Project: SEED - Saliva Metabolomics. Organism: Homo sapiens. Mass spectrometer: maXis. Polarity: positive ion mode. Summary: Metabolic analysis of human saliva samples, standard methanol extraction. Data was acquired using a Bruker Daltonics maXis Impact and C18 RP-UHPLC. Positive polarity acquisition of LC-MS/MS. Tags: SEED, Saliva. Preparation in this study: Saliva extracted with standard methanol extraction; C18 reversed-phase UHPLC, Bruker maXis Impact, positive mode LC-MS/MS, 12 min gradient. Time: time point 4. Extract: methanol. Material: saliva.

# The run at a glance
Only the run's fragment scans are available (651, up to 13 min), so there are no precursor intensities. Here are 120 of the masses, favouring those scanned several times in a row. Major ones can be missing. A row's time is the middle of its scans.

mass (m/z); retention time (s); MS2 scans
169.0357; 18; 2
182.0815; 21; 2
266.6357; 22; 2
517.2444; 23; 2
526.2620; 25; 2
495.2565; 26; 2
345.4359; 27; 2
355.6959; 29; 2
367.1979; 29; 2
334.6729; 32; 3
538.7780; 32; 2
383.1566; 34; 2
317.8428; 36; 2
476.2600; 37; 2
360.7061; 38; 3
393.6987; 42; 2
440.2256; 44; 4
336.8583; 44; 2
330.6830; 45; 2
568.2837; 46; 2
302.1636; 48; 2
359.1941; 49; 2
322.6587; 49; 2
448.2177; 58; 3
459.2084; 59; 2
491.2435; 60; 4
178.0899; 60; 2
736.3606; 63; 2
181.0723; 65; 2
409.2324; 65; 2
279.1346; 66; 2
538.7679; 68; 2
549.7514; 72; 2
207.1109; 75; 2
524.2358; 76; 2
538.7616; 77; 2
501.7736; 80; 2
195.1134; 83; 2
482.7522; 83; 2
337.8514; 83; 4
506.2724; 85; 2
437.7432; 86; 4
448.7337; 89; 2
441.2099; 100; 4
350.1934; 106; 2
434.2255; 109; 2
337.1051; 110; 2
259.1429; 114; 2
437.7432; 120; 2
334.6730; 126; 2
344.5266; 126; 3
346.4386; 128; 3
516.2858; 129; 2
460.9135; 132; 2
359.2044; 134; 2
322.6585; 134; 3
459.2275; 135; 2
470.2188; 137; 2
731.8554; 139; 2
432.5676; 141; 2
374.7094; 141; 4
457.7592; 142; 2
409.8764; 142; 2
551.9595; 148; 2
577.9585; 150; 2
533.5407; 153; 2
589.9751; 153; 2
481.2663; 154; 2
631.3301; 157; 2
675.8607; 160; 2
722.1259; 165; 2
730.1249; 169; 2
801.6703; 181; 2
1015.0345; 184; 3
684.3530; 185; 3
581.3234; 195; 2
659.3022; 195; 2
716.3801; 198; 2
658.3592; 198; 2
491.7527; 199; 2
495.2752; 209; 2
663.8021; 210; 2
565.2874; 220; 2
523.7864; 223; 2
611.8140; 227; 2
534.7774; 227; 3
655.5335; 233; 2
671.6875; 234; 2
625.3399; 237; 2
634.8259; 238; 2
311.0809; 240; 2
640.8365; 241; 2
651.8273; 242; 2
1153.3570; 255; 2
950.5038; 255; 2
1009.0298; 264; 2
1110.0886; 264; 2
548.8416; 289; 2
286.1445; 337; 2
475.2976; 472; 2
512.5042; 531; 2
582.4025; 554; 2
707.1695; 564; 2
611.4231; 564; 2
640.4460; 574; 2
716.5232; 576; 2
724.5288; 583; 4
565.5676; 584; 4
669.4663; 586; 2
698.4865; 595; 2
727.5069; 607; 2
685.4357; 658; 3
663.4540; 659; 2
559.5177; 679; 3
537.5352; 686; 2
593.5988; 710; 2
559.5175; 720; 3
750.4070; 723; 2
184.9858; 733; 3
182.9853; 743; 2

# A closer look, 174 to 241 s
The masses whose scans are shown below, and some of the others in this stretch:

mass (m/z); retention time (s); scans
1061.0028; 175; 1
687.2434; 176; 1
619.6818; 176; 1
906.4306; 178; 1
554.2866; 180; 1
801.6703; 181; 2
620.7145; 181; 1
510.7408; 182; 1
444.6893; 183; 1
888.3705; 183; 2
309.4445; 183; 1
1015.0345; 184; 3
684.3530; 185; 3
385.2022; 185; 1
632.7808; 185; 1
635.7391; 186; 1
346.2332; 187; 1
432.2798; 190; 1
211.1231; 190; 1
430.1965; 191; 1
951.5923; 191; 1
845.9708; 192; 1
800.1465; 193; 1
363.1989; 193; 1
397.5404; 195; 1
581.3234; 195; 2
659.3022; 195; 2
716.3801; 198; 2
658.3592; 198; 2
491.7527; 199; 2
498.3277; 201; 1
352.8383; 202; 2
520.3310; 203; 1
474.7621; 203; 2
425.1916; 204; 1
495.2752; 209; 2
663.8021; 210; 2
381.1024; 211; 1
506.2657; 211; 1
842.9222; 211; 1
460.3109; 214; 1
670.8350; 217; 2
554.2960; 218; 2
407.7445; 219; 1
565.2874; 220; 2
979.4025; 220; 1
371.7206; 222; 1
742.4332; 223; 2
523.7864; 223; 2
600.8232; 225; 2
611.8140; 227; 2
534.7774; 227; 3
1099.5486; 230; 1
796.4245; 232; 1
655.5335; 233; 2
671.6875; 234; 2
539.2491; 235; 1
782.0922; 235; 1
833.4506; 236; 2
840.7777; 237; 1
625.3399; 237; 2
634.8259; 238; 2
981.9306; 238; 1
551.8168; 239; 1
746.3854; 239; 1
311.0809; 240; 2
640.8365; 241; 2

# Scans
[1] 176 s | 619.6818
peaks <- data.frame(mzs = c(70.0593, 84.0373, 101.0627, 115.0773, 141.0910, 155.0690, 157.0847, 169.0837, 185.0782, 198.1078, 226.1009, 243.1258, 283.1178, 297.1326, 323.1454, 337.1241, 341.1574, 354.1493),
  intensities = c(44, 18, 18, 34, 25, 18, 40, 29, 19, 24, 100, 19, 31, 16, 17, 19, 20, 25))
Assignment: Unknown.

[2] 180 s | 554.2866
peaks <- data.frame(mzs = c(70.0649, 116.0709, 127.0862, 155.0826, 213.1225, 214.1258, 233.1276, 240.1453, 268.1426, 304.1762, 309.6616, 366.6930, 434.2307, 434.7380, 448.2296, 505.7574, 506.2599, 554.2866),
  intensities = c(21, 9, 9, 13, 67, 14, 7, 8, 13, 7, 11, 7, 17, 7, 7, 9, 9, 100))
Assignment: By mass alone: 116.0709 C5H10NO2+, 70.0649 C4H8N+.

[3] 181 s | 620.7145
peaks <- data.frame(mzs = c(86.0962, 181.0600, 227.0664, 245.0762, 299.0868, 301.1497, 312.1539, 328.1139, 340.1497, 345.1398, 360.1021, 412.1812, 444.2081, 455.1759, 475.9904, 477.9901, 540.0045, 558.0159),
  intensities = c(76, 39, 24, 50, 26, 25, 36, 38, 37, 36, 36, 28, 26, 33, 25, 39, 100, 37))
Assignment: By mass alone: 86.0962 C5H12N+.

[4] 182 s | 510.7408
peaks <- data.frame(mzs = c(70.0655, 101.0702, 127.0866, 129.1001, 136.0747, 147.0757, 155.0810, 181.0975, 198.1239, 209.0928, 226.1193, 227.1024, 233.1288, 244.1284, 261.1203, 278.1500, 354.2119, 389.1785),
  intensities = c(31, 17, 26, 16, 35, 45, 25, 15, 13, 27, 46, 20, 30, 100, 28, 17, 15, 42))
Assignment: By mass alone: 147.0757 C5H11N2O3+, 101.0702 C4H9N2O+, 70.0655 C4H8N+.

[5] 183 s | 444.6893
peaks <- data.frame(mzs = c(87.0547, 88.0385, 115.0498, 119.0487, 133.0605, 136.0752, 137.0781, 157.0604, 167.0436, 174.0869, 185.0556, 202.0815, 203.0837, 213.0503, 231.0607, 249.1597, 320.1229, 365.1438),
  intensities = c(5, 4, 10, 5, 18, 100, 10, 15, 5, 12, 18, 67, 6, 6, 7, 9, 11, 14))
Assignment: By mass alone: 157.0604 C6H9N2O3+, 115.0498 C4H7N2O2+.

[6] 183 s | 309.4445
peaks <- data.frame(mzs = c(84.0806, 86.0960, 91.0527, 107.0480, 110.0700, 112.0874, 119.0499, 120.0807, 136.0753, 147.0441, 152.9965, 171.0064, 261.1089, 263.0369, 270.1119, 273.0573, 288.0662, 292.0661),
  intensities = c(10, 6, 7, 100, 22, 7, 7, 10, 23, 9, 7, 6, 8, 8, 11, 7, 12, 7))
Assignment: By mass alone: 86.0960 C5H12N+, 84.0806 C5H10N+.

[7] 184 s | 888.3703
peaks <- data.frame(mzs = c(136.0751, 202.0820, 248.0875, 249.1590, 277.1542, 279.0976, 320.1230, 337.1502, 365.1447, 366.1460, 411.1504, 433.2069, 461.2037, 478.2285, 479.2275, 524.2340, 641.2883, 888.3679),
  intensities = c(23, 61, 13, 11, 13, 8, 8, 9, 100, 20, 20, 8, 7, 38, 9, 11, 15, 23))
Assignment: Ion C39H54N9O15+, likely [M+H]+ of C39H53N9O15; structure open.
Peak formulas, by exact mass:
m/z 888.3679 C39H54N9O15+ precursor
m/z 277.1542 C15H21N2O3+
m/z 249.1590 C14H21N2O2+
m/z 136.0751 C8H10NO+
Chance of each structure for C39H53N9O15 [M+H]+:
CC(C)CC(NC(=O)C(Cc1ccc(O)cc1)NC(=O)C(CC(N)=O)NC(=O)C(N)CO)C(=O)NC(Cc1ccc(O)cc1)C(=O)NC(CC(=O)O)C(=O)NC(CC(N)=O)C(=O)O (in silico) 0.15
not listed 0.85

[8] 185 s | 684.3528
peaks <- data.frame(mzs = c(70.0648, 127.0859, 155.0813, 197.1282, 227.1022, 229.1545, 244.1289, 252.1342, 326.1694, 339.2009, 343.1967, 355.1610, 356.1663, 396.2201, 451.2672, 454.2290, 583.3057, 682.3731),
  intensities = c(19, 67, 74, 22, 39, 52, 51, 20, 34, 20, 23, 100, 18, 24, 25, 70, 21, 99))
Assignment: By mass alone: 70.0648 C4H8N+.

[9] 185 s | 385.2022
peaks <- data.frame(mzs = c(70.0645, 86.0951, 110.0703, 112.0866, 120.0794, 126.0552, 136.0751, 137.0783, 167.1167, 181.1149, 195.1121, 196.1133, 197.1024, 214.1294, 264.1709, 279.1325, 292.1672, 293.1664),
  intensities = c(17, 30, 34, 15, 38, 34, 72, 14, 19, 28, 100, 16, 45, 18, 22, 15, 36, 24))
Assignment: By mass alone: 126.0552 C6H8NO2+, 70.0645 C4H8N+.

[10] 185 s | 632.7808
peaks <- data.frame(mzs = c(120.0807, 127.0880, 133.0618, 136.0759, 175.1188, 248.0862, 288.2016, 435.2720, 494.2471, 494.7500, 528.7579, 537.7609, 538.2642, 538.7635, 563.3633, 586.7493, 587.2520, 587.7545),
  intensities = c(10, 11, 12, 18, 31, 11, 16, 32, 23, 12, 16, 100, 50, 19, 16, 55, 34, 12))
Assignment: By mass alone: 120.0807 C8H10N+.

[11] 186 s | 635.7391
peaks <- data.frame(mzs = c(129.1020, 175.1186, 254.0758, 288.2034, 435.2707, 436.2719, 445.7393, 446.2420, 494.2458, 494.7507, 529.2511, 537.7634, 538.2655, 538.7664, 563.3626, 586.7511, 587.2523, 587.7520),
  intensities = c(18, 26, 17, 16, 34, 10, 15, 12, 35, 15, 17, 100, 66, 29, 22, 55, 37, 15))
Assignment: Mass differences fit H3PO4 to 537.7634.

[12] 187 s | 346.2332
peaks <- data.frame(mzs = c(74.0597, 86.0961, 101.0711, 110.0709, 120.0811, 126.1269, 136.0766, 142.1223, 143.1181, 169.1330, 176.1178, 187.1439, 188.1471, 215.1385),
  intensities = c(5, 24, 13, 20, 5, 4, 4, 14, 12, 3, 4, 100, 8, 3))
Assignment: Ion C16H32N3O5+, likely [M+H]+ of C16H31N3O5; structure open. Class: Polypeptides.
Peak formulas, by exact mass:
m/z 187.1439 C9H19N2O2+
m/z 143.1181 C7H15N2O+
m/z 142.1223 C8H16NO+
m/z 126.1269 C8H16N+
m/z 120.0811 C8H10N+
m/z 110.0709 C5H8N3+
m/z 101.0711 C4H9N2O+
m/z 86.0961 C5H12N+
m/z 74.0597 C3H8NO+
Chance of each structure for C16H31N3O5 [M+H]+:
Thr-Ile-Leu, CCC(C)C(NC(=O)C(N)C(C)O)C(=O)NC(CC(C)C)C(=O)O 0.10
Thr-Ile-Ile, CCC(C)C(NC(=O)C(NC(=O)C(N)C(C)O)C(C)CC)C(=O)O 0.08
Thr-Leu-Ile, CCC(C)C(NC(=O)C(CC(C)C)NC(=O)C(N)C(C)O)C(=O)O 0.05
Thr-Leu-Leu, CC(C)CC(NC(=O)C(CC(C)C)NC(=O)C(N)C(C)O)C(=O)O 0.04
not listed 0.73

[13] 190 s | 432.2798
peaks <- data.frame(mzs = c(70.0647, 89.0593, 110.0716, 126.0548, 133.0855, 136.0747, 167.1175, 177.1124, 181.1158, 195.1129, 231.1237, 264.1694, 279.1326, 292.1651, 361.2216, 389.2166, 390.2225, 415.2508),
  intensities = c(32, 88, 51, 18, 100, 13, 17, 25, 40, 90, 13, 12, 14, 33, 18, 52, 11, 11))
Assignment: Tentative composition C18H42NO10+. This ion alone may not settle the call.
Peak formulas, by exact mass:
m/z 415.2508 C18H39O10+
m/z 361.2216 C18H33O7+
m/z 231.1237 C11H19O5+
m/z 177.1124 C8H17O4+
m/z 133.0855 C6H13O3+
m/z 89.0593 C4H9O2+

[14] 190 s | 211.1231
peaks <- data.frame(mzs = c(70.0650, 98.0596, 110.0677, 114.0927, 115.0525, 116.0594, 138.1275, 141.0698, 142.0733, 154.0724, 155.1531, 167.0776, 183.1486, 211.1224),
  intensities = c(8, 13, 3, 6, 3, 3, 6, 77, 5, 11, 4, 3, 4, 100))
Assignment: [M+H]+ of C14H14N2; best candidate, uncertain: naphazoline, c1ccc2c(CC3=NCCN3)cccc2c1. Class: Naphthalenes.
Peak formulas, by exact mass:
m/z 211.1224 C14H15N2+ precursor
m/z 141.0698 C11H9+
m/z 70.0650 C4H8N+
Chance of each structure for C14H14N2 [M+H]+:
naphazoline, c1ccc2c(CC3=NCCN3)cccc2c1 0.64
not listed 0.36

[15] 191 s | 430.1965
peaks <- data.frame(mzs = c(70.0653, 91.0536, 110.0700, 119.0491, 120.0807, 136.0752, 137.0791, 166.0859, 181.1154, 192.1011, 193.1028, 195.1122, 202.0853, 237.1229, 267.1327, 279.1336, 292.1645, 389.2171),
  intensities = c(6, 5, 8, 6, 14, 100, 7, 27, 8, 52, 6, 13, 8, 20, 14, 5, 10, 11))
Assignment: Likely Tyr-Thr-Phe, CC(O)C(NC(=O)C(N)Cc1ccc(O)cc1)C(=O)NC(Cc1ccccc1)C(=O)O or a close isomer (C22H27N3O6, [M+H]+). Class: Carboxylic acids and derivatives.
Peak formulas, by exact mass:
m/z 292.1645 C15H22N3O3+
m/z 279.1336 C14H19N2O4+
m/z 267.1327 C13H19N2O4+
m/z 237.1229 C12H17N2O3+
m/z 202.0853 C12H12NO2+
m/z 192.1011 C11H14NO2+
m/z 166.0859 C9H12NO2+
m/z 136.0752 C8H10NO+
m/z 120.0807 C8H10N+
m/z 119.0491 C8H7O+
m/z 91.0536 C7H7+
m/z 70.0653 C4H8N+

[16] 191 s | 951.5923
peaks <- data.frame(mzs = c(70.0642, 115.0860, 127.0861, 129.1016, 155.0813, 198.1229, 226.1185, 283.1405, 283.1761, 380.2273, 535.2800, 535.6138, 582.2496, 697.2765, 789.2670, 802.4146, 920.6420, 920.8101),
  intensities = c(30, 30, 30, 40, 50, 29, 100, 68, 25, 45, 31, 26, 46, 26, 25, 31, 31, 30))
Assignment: By mass alone: 115.0860 C5H11N2O+, 70.0642 C4H8N+.

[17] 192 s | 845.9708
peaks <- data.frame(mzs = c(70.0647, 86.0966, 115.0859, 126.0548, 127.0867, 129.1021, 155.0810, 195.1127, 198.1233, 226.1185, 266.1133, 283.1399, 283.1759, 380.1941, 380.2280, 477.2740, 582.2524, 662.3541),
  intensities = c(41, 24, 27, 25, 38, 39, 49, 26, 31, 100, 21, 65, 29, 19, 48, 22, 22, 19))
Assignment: By mass alone: 115.0859 C5H11N2O+, 86.0966 C5H12N+, 70.0647 C4H8N+.

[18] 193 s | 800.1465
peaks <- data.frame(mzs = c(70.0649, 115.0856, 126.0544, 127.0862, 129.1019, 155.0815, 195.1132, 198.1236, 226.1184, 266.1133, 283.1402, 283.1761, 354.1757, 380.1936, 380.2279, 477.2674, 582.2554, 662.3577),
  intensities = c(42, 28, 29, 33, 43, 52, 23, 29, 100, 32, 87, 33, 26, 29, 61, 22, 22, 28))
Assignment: By mass alone: 115.0856 C5H11N2O+, 70.0649 C4H8N+.

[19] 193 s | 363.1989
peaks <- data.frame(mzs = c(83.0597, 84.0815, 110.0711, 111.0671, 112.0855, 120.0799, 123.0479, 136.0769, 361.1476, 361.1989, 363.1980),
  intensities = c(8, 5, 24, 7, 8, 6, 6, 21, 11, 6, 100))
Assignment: By mass alone: 84.0815 C5H10N+, 83.0597 C4H7N2+.

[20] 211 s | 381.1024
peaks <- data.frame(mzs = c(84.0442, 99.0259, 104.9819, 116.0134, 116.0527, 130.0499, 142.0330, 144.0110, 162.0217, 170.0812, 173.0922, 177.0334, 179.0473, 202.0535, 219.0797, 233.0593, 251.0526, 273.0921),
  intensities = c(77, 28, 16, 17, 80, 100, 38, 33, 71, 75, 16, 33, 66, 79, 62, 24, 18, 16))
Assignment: By mass alone: 130.0499 C5H8NO3+, 84.0442 C4H6NO+. Tentative formulas, best first: C19H17N4O3S+ 0.20.

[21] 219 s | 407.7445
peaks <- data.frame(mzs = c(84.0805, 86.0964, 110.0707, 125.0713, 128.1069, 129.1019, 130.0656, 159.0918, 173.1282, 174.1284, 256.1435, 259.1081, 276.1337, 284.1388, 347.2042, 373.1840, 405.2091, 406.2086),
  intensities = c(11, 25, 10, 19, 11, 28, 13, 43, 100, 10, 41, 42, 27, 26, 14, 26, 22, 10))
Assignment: By mass alone: 174.1284 C12H16N+, 130.0656 C9H8N+, 125.0713 C6H9N2O+, 110.0707 C5H8N3+, 86.0964 C5H12N+, 84.0805 C5H10N+.

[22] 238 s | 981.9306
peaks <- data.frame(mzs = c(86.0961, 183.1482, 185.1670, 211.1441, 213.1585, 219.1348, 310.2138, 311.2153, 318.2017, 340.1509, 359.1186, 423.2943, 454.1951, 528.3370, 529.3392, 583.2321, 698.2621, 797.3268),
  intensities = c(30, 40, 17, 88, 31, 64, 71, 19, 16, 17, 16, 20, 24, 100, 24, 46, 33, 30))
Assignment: By mass alone: 86.0961 C5H12N+.

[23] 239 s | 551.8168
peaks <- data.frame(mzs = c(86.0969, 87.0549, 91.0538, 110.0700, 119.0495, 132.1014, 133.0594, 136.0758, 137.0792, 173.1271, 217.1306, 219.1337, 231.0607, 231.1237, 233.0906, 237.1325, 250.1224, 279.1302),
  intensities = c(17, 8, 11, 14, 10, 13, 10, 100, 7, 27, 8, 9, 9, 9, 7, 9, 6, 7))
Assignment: By mass alone: 91.0538 C7H7+, 87.0549 C3H7N2O+, 86.0969 C5H12N+.

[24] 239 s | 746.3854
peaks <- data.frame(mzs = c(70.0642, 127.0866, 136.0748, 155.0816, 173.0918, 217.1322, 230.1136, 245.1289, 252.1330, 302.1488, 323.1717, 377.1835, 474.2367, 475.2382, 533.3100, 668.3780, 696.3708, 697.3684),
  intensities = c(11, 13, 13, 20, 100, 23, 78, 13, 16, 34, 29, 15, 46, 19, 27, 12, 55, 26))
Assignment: By mass alone: 70.0642 C4H8N+.

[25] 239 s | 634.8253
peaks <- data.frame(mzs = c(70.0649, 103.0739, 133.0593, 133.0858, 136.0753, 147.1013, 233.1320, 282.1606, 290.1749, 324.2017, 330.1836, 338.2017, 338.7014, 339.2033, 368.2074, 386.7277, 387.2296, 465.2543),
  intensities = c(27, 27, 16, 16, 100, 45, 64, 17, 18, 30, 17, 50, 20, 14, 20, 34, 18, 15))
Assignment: By mass alone: 70.0649 C4H8N+.

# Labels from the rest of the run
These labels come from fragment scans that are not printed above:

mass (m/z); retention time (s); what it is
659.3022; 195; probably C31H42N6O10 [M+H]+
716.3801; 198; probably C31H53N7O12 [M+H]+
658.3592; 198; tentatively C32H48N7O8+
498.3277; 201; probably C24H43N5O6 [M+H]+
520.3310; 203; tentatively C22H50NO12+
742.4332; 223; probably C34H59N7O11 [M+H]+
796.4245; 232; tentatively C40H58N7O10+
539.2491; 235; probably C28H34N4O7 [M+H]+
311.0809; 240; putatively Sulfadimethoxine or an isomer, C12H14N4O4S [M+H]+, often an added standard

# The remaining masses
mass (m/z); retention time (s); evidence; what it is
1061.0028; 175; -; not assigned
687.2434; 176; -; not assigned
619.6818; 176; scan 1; not assigned
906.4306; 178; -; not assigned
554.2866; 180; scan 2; not assigned
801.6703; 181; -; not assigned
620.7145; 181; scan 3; not assigned
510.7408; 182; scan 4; not assigned
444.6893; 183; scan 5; not assigned
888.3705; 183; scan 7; probably C39H53N9O15 [M+H]+
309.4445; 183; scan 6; not assigned
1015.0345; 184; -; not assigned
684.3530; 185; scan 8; not assigned
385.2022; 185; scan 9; not assigned
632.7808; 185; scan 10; not assigned
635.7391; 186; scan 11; not assigned
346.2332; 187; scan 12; probably C16H31N3O5 [M+H]+
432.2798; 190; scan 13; tentatively C18H42NO10+
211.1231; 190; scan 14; tentatively naphazoline, C14H14N2 [M+H]+
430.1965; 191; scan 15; likely Tyr-Thr-Phe or an isomer, C22H27N3O6 [M+H]+
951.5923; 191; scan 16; not assigned
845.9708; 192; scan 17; not assigned
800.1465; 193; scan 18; not assigned
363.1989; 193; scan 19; not assigned
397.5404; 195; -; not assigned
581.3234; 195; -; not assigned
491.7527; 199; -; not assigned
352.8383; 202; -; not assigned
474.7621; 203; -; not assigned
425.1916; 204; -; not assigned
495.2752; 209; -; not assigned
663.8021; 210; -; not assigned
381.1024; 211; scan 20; not assigned
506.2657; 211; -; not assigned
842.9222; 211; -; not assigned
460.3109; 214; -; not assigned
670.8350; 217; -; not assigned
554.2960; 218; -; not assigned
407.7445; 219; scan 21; not assigned
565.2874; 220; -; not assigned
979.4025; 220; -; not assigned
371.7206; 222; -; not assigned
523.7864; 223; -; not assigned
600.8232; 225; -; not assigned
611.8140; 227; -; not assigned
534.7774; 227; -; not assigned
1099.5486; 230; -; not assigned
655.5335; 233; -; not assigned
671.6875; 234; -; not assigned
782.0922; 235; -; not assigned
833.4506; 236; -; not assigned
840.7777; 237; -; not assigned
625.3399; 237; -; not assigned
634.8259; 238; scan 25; not assigned
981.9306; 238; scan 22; not assigned
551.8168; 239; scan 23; not assigned
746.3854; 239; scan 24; not assigned
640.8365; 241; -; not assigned